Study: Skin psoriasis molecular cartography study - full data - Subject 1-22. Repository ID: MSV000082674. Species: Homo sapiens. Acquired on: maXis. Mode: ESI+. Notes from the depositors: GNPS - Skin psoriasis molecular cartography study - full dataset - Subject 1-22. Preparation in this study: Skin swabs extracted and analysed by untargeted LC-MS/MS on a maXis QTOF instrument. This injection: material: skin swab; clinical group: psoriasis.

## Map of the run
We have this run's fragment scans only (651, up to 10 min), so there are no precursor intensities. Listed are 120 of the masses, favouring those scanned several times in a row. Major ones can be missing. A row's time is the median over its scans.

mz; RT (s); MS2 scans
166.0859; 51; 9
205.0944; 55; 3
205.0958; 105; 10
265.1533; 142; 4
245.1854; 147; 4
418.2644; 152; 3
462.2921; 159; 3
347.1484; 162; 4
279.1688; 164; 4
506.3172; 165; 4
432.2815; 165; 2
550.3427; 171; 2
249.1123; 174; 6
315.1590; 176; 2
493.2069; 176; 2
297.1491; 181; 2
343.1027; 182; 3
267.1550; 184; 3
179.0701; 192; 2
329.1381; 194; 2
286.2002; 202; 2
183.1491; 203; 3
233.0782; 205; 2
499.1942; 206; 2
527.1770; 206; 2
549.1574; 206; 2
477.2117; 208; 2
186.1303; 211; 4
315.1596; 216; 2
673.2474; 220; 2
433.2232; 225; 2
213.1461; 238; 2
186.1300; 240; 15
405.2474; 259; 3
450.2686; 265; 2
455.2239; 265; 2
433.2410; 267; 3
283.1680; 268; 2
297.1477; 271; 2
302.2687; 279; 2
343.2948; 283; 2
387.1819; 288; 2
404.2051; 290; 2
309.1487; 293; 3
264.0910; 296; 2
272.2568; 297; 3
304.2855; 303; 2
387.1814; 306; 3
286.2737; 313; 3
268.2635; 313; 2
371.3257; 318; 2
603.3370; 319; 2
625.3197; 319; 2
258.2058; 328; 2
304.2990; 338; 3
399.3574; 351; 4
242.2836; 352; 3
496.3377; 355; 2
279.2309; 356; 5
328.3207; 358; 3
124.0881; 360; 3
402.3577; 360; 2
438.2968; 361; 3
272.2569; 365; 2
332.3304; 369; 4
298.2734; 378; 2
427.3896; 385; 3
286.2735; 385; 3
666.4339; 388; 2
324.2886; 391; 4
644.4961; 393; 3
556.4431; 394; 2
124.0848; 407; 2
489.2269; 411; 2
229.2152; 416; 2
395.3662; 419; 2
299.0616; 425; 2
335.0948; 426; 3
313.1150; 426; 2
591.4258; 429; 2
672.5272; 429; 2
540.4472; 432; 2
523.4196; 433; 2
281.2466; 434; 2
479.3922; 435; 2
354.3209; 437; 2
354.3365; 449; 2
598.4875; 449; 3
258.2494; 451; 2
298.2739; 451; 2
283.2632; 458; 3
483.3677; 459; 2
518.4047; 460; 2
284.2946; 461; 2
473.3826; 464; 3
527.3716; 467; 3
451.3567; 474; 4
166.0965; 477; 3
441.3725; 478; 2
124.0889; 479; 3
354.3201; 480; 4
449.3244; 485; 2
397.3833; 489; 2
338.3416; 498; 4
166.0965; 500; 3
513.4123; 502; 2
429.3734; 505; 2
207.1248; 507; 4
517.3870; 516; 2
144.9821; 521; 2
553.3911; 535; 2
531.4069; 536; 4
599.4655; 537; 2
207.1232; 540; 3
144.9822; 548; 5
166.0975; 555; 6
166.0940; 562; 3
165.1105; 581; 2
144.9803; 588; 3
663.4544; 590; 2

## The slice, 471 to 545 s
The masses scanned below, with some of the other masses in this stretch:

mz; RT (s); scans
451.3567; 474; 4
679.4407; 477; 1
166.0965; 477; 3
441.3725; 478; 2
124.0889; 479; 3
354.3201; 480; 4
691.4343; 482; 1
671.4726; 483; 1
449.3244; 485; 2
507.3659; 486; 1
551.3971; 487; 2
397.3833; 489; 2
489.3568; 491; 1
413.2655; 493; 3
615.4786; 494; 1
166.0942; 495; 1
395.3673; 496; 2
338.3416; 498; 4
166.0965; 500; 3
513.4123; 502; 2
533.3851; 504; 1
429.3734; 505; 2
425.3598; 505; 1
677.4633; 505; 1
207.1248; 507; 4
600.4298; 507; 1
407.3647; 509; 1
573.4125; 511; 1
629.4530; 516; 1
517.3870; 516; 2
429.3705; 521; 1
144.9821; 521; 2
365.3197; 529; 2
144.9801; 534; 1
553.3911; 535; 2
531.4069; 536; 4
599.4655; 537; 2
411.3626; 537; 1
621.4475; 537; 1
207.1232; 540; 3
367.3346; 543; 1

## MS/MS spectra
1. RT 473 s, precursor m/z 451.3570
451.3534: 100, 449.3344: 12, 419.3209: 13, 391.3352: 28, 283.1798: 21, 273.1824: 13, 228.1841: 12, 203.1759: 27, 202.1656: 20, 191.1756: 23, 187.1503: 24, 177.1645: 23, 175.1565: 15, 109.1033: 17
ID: Ion formula probably C31H47O2+. Some main peaks are unassigned, so the spectrum may be mixed.

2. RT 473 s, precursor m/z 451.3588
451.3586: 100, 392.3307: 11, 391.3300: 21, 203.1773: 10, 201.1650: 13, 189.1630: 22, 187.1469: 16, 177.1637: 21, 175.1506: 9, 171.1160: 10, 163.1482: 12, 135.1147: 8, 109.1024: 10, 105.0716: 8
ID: Ion formula probably C31H47O2+.

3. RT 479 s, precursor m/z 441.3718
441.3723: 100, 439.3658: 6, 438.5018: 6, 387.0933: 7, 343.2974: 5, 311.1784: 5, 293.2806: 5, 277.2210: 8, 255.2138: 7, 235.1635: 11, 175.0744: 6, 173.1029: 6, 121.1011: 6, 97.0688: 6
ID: Ion formula probably C30H49O2+. A better scan would help confirm this.

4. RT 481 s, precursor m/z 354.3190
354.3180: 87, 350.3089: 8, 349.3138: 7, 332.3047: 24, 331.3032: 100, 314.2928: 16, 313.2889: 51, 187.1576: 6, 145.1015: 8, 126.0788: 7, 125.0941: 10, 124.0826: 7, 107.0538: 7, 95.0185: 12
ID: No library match. No confident formula. Low-mass fragments fit 145.1015 C11H13+.

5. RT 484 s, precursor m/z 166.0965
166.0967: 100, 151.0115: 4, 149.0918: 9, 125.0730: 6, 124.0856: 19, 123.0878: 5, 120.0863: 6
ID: Ion formula probably C8H12N3O+. A better scan would help confirm this.

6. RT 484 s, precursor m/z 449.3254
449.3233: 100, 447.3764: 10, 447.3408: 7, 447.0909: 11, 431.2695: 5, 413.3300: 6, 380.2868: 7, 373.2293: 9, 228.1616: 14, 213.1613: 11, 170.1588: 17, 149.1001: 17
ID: Ion formula probably C25H46NaO5+. Another ion of the same compound would help confirm this.

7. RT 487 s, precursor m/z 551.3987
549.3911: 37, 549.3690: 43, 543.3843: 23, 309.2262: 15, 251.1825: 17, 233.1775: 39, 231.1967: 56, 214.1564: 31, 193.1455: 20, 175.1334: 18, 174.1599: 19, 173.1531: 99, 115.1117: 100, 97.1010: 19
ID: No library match. No confident formula. Low-mass fragments fit 174.1599 C8H20N3O+, 97.1010 C7H13+.

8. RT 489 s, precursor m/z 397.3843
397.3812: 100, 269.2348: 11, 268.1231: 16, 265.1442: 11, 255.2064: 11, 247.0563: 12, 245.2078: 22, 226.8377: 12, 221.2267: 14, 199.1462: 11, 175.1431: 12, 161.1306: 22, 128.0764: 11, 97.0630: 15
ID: Ion formula probably C29H49+. A better scan would help confirm this. Some main peaks are unassigned, so the spectrum may be mixed.

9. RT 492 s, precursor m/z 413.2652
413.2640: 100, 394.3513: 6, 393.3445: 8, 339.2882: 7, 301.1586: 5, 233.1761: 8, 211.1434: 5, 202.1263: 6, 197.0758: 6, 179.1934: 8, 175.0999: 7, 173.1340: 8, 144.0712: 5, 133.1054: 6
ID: The ion is C24H38NaO4+. A better scan would help confirm this.

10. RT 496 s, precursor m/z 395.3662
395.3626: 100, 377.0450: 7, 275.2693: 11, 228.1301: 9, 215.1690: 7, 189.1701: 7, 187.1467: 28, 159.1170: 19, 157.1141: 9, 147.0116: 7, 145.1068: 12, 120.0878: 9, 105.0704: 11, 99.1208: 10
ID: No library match. No confident formula. Low-mass fragments fit 159.1170 C12H15+, 105.0704 C8H9+.

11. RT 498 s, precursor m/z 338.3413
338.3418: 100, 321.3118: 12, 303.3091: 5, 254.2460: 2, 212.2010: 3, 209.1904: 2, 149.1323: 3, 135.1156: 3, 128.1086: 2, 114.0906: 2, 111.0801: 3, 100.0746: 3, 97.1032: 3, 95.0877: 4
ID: The ion is C22H44NO+.

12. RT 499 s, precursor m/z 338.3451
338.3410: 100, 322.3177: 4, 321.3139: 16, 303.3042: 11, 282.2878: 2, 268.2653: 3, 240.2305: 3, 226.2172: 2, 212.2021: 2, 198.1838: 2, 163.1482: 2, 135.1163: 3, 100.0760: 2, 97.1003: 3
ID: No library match. No confident formula. Low-mass fragments fit 135.1163 C10H15+, 97.1003 C7H13+.

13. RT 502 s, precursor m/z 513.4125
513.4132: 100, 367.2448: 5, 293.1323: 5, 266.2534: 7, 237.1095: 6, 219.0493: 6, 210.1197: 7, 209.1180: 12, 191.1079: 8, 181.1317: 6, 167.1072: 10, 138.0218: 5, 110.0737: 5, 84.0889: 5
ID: Ion formula probably C28H58NaO6+. Another ion of the same compound would help confirm this.

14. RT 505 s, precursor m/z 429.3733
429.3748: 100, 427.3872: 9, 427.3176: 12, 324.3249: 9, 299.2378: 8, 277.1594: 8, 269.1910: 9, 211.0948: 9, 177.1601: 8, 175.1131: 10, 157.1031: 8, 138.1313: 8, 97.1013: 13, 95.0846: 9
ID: Ion formula probably C29H49O2+.

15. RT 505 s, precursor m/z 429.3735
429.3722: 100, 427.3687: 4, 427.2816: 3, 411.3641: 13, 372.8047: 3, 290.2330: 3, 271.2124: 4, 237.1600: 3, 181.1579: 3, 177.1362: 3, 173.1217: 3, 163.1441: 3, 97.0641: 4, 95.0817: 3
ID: The ion is C29H49O2+.

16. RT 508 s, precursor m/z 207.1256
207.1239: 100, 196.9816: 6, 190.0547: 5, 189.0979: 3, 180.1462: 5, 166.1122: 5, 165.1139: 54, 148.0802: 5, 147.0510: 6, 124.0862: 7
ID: Ion formula probably C10H15N4O+. Confidence 0.74.
Assigned peaks:
- 124.0862 = C6H10N3+ (C4H5NO lost)
- 165.1139 = C8H13N4+ (C2H2O lost)
- 207.1239 = C10H15N4O+ (precursor)

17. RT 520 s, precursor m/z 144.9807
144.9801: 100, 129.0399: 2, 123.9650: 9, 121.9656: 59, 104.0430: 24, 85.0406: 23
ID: Reads as inorganic or metal-containing ion. Confidence 0.80.

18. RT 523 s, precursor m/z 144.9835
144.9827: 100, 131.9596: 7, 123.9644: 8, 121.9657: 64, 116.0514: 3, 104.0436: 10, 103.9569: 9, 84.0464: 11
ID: Ion formula probably C5H2N2NaS+. A better scan would help confirm this.

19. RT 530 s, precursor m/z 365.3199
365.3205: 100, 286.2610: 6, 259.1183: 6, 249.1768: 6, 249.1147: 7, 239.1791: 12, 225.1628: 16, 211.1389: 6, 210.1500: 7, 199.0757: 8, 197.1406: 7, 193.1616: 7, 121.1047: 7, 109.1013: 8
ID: Ion formula probably C27H41+.

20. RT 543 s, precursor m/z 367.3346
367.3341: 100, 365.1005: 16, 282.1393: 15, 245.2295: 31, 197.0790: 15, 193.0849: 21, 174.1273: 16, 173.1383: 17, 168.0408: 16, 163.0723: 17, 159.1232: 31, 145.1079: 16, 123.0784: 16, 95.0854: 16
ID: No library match. No confident formula. Low-mass fragments fit 159.1232 C6H15N4O+, 95.0854 C7H11+.

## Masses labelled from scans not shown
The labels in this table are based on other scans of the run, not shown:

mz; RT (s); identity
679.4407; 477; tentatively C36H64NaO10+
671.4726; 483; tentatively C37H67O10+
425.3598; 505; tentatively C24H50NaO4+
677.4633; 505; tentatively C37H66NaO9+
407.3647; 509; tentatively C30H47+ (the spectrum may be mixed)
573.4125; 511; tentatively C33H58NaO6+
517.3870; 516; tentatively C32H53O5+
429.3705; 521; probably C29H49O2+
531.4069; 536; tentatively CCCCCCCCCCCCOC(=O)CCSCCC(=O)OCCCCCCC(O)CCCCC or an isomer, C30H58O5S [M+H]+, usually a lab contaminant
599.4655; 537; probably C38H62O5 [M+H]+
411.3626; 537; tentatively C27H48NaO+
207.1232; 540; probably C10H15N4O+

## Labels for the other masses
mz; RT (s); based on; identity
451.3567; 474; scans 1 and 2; tentatively C31H47O2+ (the spectrum may be mixed)
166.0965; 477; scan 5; tentatively C8H12N3O+
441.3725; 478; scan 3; tentatively C30H49O2+
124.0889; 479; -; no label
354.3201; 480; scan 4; no label
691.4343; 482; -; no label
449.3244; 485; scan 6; tentatively C25H46NaO5+
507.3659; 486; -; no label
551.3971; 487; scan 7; no label
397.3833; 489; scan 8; tentatively C29H49+ (the spectrum may be mixed)
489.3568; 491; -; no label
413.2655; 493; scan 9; probably C24H38NaO4+
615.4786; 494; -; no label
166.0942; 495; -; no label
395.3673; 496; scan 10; no label
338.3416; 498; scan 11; probably C22H44NO+
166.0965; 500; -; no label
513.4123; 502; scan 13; tentatively C28H58NaO6+
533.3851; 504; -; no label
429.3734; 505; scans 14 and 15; tentatively C29H49O2+
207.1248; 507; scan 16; tentatively C10H15N4O+
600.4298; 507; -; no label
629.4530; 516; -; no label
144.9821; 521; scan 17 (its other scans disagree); probably an inorganic or metal-containing ion
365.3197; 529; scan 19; tentatively C27H41+
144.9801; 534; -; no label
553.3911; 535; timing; probably [M+Na]+ of the molecule that gives 531.4069 (tentatively CCCCCCCCCCCCOC(=O)CCSCCC(=O)OCCCCCCC(O)CCCCC or an isomer), usually a lab contaminant
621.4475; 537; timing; probably [M+Na]+ of the molecule that gives 599.4655 (C38H62O5)
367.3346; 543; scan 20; no label

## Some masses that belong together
- At 536 s, 2 masses probably come from one molecule, tentatively CCCCCCCCCCCCOC(=O)CCSCCC(=O)OCCCCCCC(O)CCCCC or an isomer (C30H58O5S), usually a lab contaminant: 531.4069 [M+H]+ and 553.3911 [M+Na]+.
- At 537 s, 2 masses probably come from one molecule, C38H62O5: 599.4655 [M+H]+ and 621.4475 [M+Na]+.